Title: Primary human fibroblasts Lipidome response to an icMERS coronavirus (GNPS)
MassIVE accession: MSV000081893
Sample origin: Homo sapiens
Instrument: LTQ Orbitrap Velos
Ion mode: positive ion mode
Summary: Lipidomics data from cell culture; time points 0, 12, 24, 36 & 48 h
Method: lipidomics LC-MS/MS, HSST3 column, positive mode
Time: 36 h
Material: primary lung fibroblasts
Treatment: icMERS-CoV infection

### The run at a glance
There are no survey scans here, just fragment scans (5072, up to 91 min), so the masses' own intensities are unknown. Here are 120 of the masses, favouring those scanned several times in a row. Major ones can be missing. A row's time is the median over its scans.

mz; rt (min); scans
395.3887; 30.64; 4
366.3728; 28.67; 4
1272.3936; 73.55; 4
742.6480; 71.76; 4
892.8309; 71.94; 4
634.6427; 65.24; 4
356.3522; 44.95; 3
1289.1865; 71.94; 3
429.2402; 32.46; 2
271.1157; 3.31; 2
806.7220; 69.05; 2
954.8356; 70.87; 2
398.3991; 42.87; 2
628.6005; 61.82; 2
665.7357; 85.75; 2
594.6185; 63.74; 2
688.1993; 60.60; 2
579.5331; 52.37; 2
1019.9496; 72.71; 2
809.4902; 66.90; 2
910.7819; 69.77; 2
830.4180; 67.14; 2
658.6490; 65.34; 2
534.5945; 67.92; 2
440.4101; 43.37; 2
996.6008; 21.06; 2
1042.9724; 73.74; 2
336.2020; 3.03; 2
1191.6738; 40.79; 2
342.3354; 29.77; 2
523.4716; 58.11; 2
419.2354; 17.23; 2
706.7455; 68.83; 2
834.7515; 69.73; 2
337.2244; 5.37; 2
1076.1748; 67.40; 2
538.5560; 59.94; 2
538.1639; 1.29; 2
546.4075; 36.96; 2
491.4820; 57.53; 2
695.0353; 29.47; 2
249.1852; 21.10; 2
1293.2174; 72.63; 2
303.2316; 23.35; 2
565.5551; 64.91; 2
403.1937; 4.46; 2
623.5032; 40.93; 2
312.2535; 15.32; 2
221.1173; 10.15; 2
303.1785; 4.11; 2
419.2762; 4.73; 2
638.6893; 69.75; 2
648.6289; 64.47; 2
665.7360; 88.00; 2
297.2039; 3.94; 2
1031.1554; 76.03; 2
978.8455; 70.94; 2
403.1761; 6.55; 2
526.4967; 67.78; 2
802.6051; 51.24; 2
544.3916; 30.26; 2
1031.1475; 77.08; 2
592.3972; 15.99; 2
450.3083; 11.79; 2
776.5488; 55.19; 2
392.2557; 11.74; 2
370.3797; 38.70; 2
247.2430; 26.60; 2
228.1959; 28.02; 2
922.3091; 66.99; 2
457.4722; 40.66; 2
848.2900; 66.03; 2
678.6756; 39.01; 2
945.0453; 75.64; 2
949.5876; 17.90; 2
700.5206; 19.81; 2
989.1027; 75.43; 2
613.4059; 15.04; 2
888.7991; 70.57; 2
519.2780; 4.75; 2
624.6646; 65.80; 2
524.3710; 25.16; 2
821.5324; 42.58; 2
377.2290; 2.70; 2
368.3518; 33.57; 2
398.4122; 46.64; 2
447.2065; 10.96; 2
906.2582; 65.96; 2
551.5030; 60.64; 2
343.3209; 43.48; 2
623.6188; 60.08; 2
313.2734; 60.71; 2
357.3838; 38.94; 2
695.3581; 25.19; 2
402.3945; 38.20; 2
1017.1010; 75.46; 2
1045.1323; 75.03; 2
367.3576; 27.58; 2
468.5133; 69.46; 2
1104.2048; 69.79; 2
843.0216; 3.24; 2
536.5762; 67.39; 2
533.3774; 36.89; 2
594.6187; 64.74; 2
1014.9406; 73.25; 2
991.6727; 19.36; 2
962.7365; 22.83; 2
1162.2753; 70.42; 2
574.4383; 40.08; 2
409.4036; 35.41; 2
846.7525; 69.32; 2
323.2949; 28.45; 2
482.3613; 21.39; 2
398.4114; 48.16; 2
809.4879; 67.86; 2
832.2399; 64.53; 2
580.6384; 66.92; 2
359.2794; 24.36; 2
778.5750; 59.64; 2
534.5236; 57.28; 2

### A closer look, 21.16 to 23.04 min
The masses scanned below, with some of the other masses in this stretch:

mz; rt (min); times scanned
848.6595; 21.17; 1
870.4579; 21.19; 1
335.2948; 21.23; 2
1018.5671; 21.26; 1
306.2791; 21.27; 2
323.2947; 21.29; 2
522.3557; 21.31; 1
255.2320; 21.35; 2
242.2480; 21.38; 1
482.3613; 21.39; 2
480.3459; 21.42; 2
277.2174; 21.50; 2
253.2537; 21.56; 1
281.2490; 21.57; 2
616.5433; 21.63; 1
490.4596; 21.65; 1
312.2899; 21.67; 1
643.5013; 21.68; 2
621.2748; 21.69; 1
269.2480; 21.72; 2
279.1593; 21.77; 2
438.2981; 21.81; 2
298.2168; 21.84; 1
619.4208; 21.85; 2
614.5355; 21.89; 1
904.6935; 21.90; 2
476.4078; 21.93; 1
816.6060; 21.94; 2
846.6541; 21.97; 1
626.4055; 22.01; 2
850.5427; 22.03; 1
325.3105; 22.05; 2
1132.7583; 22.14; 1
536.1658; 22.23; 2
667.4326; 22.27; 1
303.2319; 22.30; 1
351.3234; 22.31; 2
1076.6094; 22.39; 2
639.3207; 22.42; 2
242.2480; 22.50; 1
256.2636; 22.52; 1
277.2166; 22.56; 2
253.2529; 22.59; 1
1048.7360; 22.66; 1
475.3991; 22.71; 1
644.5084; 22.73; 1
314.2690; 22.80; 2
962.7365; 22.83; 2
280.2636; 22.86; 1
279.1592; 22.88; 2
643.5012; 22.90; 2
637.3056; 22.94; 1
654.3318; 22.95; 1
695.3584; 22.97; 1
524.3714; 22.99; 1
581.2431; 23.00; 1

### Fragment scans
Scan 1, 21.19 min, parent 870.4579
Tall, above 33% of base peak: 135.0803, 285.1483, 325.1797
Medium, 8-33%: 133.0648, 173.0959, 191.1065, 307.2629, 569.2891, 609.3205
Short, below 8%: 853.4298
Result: C54H64NO9+; most likely C54H60O9 as [M+NH4]+. No structure assigned. Likely class: Benzene and substituted derivatives.
Candidates for C54H60O9 [M+NH4]+, with the chance of each:
  CC1(C)c2ccc(cc2)OCC(O)COc2ccc(cc2)C(C)(C)c2ccc(cc2)OCC(O)COc2ccc(cc2)C(C)(C)c2ccc(cc2)OCC(O)COc2ccc1cc2: 0.16
  CC(C)(c1ccc(O)cc1)c1ccc(OCC(O)COc2ccc(C(C)(C)c3ccc(OCC(O)COc4ccc(C(C)(C)c5ccc(OCC6CO6)cc5)cc4)cc3)cc2)cc1 (in silico): 0.06
  C=C(C)c1ccccc1OCC(O)COc1ccc(C(C)(C)c2ccc(OCC(O)COc3ccc(C(C)(C)c4ccc(OCC(O)COc5ccccc5)cc4)cc3)cc2)cc1 (in silico): 0.03
  none of these: 0.75
Peak assignments:
  133.0648: C9H9O+
  135.0803: C9H11O+
  173.0959: C12H13O+
  191.1065: C12H15O2+
  285.1483: C18H21O3+
  307.2629: C20H35O2+
  325.1797: C21H25O3+
  569.2891: C36H41O6+
  609.3205: C39H45O6+
  853.4298: C54H61O9+ loss of NH3

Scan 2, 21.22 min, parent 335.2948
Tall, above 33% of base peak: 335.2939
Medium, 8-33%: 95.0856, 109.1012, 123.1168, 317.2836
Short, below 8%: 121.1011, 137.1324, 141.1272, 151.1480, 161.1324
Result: C22H39O2+; most likely C22H38O2 as [M+H]+. No structure assigned.
Peak assignments:
  95.0856: C7H11+
  109.1012: C8H13+
  121.1011: C9H13+
  123.1168: C9H15+
  137.1324: C10H17+ loss of C12H22O2
  141.1272: C9H17O+ loss of C13H22O
  151.1480: C11H19+ loss of C11H20O2
  161.1324: C12H17+ loss of C10H22O2
  317.2836: C22H37O+ loss of H2O
  335.2939: C22H39O2+ (precursor)

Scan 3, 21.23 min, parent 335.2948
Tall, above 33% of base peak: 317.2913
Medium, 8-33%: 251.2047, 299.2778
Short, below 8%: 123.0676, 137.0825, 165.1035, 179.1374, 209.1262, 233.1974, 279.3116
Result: Ion formula probably C22H39O2+. This scan alone may not settle the call. Some main peaks are unassigned, so the spectrum may be mixed.

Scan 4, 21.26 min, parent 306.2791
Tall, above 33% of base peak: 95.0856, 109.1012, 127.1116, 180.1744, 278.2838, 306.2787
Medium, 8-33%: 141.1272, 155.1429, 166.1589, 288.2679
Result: Ion formula C20H36NO+; adduct and structure open.
Peak assignments:
  95.0856: C7H11+
  109.1012: C8H13+ loss of C12H23NO
  127.1116: C8H15O+ loss of C12H21N
  141.1272: C9H17O+ loss of C11H19N
  155.1429: C10H19O+ loss of C10H17N
  166.1589: C11H20N+ loss of C9H16O
  180.1744: C12H22N+ loss of C8H14O
  278.2838: C19H36N+ loss of CO
  288.2679: C20H34N+ loss of H2O
  306.2787: C20H36NO+ (precursor)

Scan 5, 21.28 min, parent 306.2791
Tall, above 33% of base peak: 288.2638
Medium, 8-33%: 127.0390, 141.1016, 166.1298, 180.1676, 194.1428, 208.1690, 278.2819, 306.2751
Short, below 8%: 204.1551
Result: C20H36NO+; most likely C20H35NO as [M+H]+. No structure assigned. Some main peaks are unassigned, so the spectrum may be mixed.

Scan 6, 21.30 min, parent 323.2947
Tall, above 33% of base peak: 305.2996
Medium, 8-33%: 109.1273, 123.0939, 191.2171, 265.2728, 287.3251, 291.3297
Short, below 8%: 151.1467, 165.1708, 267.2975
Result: Ion formula C21H39O2+; adduct and structure open. This scan alone may not settle the call. Some main peaks are unassigned, so the spectrum may be mixed.

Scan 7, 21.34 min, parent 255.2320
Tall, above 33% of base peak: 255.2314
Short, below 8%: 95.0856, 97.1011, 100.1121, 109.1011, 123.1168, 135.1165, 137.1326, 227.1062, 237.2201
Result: Ion formula C16H31O2+; adduct and structure open.
Peak assignments:
  95.0856: C7H11+ loss of C9H20O2
  97.1011: C7H13+ loss of C9H18O2
  109.1011: C8H13+ loss of C8H18O2
  123.1168: C9H15+ loss of C7H16O2
  135.1165: C10H15+
  137.1326: C10H17+ loss of C6H14O2
  237.2201: C16H29O+ loss of H2O
  255.2314: C16H31O2+ (precursor)

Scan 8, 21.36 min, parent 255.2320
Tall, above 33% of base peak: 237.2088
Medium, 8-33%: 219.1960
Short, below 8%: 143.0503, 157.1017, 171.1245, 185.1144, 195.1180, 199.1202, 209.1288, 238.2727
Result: Ion formula C16H31O2+; adduct and structure open. This scan alone may not settle the call. Some main peaks are unassigned, so the spectrum may be mixed.

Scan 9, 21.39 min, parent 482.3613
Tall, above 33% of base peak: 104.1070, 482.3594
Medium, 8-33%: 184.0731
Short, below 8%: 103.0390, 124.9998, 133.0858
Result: Probably LPC O-16:0, C24H52NO6P, as [M+H]+.
Peak assignments:
  104.1070: C5H14NO+
  124.9998: C2H6O4P+
  184.0731: C5H15NO4P+
  482.3594: C24H53NO6P+ (precursor)

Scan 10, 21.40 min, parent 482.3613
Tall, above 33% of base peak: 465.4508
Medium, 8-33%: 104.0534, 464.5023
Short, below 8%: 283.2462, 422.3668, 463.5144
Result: Ion formula C24H53NO6P+; adduct and structure open. This scan alone may not settle the call. Some main peaks are unassigned, so the spectrum may be mixed.

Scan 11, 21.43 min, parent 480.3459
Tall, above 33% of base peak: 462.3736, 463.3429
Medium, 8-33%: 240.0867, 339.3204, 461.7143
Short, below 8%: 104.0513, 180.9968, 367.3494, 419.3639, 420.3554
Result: Ion formula probably C24H51NO6P+.

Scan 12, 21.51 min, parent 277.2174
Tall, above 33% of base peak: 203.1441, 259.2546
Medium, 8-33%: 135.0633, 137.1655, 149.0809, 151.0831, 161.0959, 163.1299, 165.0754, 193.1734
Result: Ion formula C18H29O2+; adduct and structure open. This scan alone may not settle the call. Some main peaks are unassigned, so the spectrum may be mixed.

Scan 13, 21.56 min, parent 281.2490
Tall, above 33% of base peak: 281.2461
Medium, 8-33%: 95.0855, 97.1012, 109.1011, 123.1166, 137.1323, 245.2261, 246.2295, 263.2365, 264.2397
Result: Ion formula probably C18H33O2+.
Peak assignments:
  95.0855: C7H11+ loss of C11H22O2
  97.1012: C7H13+ loss of C11H20O2
  109.1011: C8H13+ loss of C10H20O2
  123.1166: C9H15+ loss of C9H18O2
  137.1323: C10H17+ loss of C8H16O2
  245.2261: C18H29+ loss of 2 H2O
  263.2365: C18H31O+ loss of H2O
  281.2461: C18H33O2+ (precursor)

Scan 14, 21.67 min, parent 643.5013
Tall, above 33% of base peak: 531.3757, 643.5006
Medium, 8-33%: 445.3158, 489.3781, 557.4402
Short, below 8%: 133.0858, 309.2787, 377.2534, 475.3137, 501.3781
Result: Tentative formulas, best first: C39H67N2O5+ 0.40.

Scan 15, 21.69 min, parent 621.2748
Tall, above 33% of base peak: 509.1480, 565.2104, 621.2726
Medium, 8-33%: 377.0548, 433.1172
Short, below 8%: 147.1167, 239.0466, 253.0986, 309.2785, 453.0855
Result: Losses from the precursor: C4H8 to 565.2104. Low-mass fragments fit 147.1167 C11H15+.

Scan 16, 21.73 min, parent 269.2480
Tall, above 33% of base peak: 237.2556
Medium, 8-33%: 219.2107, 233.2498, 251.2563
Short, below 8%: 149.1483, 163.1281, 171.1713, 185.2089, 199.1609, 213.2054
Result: Ion formula probably C17H33O2+.

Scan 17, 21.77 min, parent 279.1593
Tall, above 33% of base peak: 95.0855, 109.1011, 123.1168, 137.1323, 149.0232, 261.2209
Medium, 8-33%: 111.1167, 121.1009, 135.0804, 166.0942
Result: C16H23O4+; most likely C16H22O4 as [M+H]+. No structure assigned.
Candidates for C16H22O4 [M+H]+, with the chance of each:
  Dibutyl phthalate, CCCCOC(=O)c1ccccc1C(=O)OCCCC: 0.20
  Diisobutyl phthalate, CC(C)COC(=O)c1ccccc1C(=O)OCC(C)C: 0.11
  MEHP, CCCCC(CC)COC(=O)c1ccccc1C(=O)O: 0.06
  Octyl hydrogen phthalate, CCCCCCCCOC(=O)c1ccccc1C(=O)O: 0.04
  none of these: 0.59
Peak assignments:
  95.0855: C7H11+ loss of C9H12O4
  109.1011: C8H13+ loss of C8H10O4
  111.1167: C8H15+ loss of C8H8O4
  121.1009: C9H13+ loss of C7H10O4
  123.1168: C9H15+ loss of C7H8O4
  135.0804: C9H11O+ loss of C7H12O3
  137.1323: C10H17+ loss of C6H6O4
  149.0232: C8H5O3+ loss of C8H18O

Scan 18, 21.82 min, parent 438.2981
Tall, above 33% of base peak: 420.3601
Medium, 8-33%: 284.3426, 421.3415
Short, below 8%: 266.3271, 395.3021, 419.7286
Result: Ion formula C21H45NO6P+; adduct and structure open. This scan alone may not settle the call. Some main peaks are unassigned, so the spectrum may be mixed.

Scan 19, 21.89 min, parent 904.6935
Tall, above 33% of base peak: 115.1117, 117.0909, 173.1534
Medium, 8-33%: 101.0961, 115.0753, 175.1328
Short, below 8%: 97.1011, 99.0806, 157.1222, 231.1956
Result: Ion formula probably C46H98NO15+. Likely class: Organooxygen compounds.
Candidates for C46H94O15 [M+NH4]+, with the chance of each:
  CCCCOCC(C)OCC(C)OCC(C)OCC(C)OCC(C)OCC(C)OCC(C)OCC(C)OCC(C)OCC(C)OCC(C)OCC(C)OCC(C)OCC(C)O: 0.43
  CCCCOC(C)COC(C)COC(C)COC(C)COC(C)COC(C)COC(C)COC(C)COC(C)COC(C)COC(C)COC(C)COC(C)COC(C)CO: 0.09
  none of these: 0.48
Peak assignments:
  97.1011: C7H13+
  99.0806: C6H11O+
  101.0961: C6H13O+
  115.0753: C6H11O2+
  115.1117: C7H15O+
  117.0909: C6H13O2+
  173.1534: C10H21O2+
  175.1328: C9H19O3+

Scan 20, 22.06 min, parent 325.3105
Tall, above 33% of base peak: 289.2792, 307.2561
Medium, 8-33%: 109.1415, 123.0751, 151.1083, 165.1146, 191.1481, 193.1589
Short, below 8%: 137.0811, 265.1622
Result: Ion formula C21H41O2+; adduct and structure open. This scan alone may not settle the call. Some main peaks are unassigned, so the spectrum may be mixed.

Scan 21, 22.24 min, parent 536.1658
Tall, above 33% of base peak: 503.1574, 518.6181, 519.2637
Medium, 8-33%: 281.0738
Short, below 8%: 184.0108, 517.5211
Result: Likely siloxane background ion. This scan alone may not settle the call.

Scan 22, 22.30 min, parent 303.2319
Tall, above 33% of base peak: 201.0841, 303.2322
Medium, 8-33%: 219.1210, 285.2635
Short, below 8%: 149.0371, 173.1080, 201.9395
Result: Ion formula C20H31O2+; adduct and structure open. This scan alone may not settle the call. Some main peaks are unassigned, so the spectrum may be mixed.

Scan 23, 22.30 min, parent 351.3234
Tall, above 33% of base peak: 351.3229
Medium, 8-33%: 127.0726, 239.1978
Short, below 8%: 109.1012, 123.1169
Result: C19H39N6+; most likely C19H38N6 as [M+H]+. No structure assigned.
Candidates for C19H38N6 [M+H]+, with the chance of each:
  CC(C)(C)CC(C)(C)Nc1nc(N)nc(NC(C)(C)CC(C)(C)C)n1 (in silico): 0.18
  none of these: 0.82
Peak assignments:
  239.1978: C11H23N6+ loss of C8H16
  351.3229: C19H39N6+ (precursor)

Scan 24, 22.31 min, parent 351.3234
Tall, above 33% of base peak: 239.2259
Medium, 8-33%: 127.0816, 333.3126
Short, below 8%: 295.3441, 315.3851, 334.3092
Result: Ion formula probably C19H39N6+. This scan alone may not settle the call. Some main peaks are unassigned, so the spectrum may be mixed.

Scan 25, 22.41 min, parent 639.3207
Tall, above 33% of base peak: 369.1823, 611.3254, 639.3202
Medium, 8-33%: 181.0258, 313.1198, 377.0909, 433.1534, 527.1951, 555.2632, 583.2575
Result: Losses from the precursor: CO to 611.3254, C4H8 to 583.2575.

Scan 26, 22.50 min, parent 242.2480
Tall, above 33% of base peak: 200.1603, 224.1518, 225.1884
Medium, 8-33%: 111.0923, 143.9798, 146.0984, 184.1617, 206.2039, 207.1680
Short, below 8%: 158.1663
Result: Ion formula probably C15H32NO+. This scan alone may not settle the call.

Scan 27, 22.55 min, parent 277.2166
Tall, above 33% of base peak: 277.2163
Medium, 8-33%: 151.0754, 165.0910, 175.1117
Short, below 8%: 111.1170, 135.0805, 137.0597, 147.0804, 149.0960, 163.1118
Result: Ion formula C18H29O2+; adduct and structure open.
Peak assignments:
  111.1170: C8H15+ loss of C10H14O2
  135.0805: C9H11O+ loss of C9H18O
  137.0597: C8H9O2+ loss of C10H20
  147.0804: C10H11O+ loss of C8H18O
  149.0960: C10H13O+ loss of C8H16O
  151.0754: C9H11O2+ loss of C9H18
  163.1118: C11H15O+ loss of C7H14O
  165.0910: C10H13O2+ loss of C8H16
  175.1117: C12H15O+ loss of C6H14O
  277.2163: C18H29O2+ (precursor)

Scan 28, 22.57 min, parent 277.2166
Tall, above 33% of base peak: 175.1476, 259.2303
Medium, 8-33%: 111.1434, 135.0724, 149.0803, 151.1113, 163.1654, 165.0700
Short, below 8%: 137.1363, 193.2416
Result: Ion formula probably C18H29O2+.
Peak assignments:
  151.1113: C10H15O+ loss of C8H14O
  175.1476: C13H19+ loss of C5H10O2

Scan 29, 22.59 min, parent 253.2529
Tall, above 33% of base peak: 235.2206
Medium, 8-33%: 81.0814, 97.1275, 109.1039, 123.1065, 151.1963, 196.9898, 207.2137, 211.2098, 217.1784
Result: Ion formula probably C17H33O+. This scan alone may not settle the call. Some main peaks are unassigned, so the spectrum may be mixed.

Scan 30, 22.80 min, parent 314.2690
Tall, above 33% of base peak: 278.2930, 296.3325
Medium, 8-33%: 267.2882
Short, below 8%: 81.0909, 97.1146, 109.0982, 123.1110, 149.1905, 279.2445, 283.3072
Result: Ion formula probably C18H36NO3+. Some main peaks are unassigned, so the spectrum may be mixed.

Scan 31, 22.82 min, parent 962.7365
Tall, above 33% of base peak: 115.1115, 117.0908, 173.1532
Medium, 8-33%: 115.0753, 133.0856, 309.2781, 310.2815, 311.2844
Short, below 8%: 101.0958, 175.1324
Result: Ion formula probably C49H104NO16+.
Candidates for C49H100O16 [M+NH4]+, with the chance of each:
  CCCCOCC(C)OCC(C)OCC(C)OCC(C)OCC(C)OCC(C)OCC(C)OCC(C)OCC(C)OCC(C)OCC(C)OCC(C)OCC(C)OCC(C)OCC(C)O (in silico): 0.13
  none of these: 0.87
Peak assignments:
  101.0958: C6H13O+
  115.0753: C6H11O2+
  115.1115: C7H15O+
  117.0908: C6H13O2+
  133.0856: C6H13O3+
  173.1532: C10H21O2+
  175.1324: C9H19O3+
  309.2781: C20H37O2+

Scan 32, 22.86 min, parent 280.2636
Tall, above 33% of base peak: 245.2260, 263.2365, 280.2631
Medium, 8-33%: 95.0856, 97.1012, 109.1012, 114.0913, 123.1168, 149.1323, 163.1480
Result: A weak lead: FA 18:2 amide, C18H33NO, [M+H]+.
Peak assignments:
  95.0856: C7H11+ loss of C11H23NO
  97.1012: C7H13+ loss of C11H21NO
  109.1012: C8H13+ loss of C10H21NO
  114.0913: C6H12NO+ loss of C12H22
  123.1168: C9H15+ loss of C9H19NO
  149.1323: C11H17+ loss of C7H17NO
  163.1480: C12H19+ loss of C6H15NO
  245.2260: C18H29+ loss of H2O + NH3
  263.2365: C18H31O+ loss of NH3
  280.2631: C18H34NO+ (precursor)

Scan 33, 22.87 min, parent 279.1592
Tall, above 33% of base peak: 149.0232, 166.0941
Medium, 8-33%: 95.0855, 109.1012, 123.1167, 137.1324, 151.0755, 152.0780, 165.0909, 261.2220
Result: C16H23O4+; most likely C16H22O4 as [M+H]+. No structure assigned.
Candidates for C16H22O4 [M+H]+, with the chance of each:
  Dibutyl phthalate, CCCCOC(=O)c1ccccc1C(=O)OCCCC: 0.20
  Diisobutyl phthalate, CC(C)COC(=O)c1ccccc1C(=O)OCC(C)C: 0.11
  MEHP, CCCCC(CC)COC(=O)c1ccccc1C(=O)O: 0.06
  Octyl hydrogen phthalate, CCCCCCCCOC(=O)c1ccccc1C(=O)O: 0.04
  none of these: 0.59
Peak assignments:
  95.0855: C7H11+ loss of C9H12O4
  109.1012: C8H13+ loss of C8H10O4
  123.1167: C9H15+ loss of C7H8O4
  137.1324: C10H17+ loss of C6H6O4
  149.0232: C8H5O3+ loss of C8H18O
  151.0755: C9H11O2+ loss of C7H12O2
  165.0909: C10H13O2+ loss of C6H10O2

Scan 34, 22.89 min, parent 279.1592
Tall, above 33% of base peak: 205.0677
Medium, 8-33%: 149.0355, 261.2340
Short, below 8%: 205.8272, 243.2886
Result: Ion formula C16H23O4+; adduct and structure open. This scan alone may not settle the call. Some main peaks are unassigned, so the spectrum may be mixed.

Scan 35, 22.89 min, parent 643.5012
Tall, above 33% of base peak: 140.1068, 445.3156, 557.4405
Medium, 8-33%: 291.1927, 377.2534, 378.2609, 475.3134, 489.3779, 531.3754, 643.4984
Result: Tentative formulas, best first: C34H67N4O7+ 0.09.

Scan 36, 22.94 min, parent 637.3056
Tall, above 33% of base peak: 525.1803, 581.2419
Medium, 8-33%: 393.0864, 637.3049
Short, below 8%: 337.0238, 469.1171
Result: Ion formula probably C33H51O8P2+. Another ion of the same compound would help confirm this.
Peak assignments:
  393.0864: C15H23O8P2+
  469.1171: C21H27O8P2+ loss of C12H24
  525.1803: C25H35O8P2+ loss of C8H16
  581.2419: C29H43O8P2+ loss of C4H8
  637.3049: C33H51O8P2+ (precursor)

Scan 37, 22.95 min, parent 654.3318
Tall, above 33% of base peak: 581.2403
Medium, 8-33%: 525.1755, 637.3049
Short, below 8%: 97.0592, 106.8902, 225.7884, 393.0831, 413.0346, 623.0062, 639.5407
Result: C33H54NO8P2+; most likely C33H50O8P2 as [M+NH4]+. No structure assigned. This scan alone may not settle the call.
Candidates for C33H50O8P2 [M+NH4]+, with the chance of each:
  CC(C)(C)c1ccc(OP2(=O)OCC3(CO2)COP(=O)(Oc2ccc(C(C)(C)C)cc2C(C)(C)C)OC3)c(C(C)(C)C)c1: 0.28
  none of these: 0.72
Peak assignments:
  581.2403: C29H43O8P2+ loss of C4H11N
  637.3049: C33H51O8P2+ loss of NH3

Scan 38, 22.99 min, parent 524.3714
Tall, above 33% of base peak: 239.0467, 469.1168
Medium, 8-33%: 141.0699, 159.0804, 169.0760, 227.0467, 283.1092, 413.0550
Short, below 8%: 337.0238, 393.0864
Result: Ion formula C26H55NO7P+; adduct and structure open. Some main peaks are unassigned, so the spectrum may be mixed.

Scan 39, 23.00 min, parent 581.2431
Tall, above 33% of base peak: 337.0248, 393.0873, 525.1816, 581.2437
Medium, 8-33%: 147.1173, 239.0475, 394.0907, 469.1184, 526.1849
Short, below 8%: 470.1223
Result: Losses from the precursor: C4H8 to 525.1816. Low-mass fragments fit 147.1173 C11H15+.

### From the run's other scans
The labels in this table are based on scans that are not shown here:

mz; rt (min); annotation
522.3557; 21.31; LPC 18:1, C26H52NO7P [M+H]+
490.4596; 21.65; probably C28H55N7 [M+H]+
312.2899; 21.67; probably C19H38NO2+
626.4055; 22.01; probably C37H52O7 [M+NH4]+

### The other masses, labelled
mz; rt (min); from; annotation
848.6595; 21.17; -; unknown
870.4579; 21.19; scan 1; probably C54H60O9 [M+NH4]+
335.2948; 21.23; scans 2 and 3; probably C22H38O2 [M+H]+
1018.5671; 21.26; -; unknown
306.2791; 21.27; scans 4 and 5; probably C20H35NO [M+H]+ (the spectrum may be mixed)
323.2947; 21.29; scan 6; probably C21H39O2+ (the spectrum may be mixed)
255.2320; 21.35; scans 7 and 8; C16H31O2+
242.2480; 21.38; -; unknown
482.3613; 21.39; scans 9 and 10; likely LPC O-16:0, C24H52NO6P [M+H]+
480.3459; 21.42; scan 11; tentatively C24H51NO6P+
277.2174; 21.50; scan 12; probably C18H29O2+ (the spectrum may be mixed)
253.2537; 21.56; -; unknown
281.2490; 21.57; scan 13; tentatively C18H33O2+
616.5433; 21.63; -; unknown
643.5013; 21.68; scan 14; unknown
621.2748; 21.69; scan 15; unknown
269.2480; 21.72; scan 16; tentatively C17H33O2+
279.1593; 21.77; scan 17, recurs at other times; probably C16H22O4 [M+H]+ (perhaps background, or a peak's tail)
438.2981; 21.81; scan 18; probably C21H45NO6P+ (the spectrum may be mixed)
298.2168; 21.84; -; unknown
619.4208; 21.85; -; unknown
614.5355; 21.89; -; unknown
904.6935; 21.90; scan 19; tentatively C46H98NO15+
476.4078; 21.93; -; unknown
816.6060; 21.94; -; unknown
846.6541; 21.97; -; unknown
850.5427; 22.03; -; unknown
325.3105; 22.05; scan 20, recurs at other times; probably C21H41O2+ (the spectrum may be mixed) (perhaps background, or a peak's tail)
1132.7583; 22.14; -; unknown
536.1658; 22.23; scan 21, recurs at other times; probably a siloxane background ion (perhaps background, or a peak's tail)
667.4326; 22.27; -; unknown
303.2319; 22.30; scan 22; probably C20H31O2+ (the spectrum may be mixed)
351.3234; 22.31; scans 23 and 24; probably C19H38N6 [M+H]+
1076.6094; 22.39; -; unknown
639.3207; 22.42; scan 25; unknown
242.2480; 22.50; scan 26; tentatively C15H32NO+
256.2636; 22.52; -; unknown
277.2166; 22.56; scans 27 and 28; C18H29O2+
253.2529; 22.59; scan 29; tentatively C17H33O+ (the spectrum may be mixed)
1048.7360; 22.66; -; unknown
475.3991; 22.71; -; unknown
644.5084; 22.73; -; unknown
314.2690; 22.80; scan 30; tentatively C18H36NO3+ (the spectrum may be mixed)
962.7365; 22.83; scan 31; tentatively C49H104NO16+
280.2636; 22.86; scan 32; tentatively FA 18:2 amide, C18H33NO [M+H]+
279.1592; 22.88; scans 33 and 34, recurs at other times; probably C16H22O4 [M+H]+ (perhaps background, or a peak's tail)
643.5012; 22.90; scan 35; unknown
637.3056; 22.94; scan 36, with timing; probably [M+H]+ of the molecule that gives 654.3318 (C33H50O8P2)
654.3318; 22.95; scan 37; probably C33H50O8P2 [M+NH4]+
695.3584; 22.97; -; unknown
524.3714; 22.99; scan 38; probably C26H55NO7P+ (the spectrum may be mixed)
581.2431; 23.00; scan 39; unknown

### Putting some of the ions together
- At 22.95 min, 2 masses probably come from one molecule, C33H50O8P2: 654.3318 [M+NH4]+ and 637.3056 [M+H]+.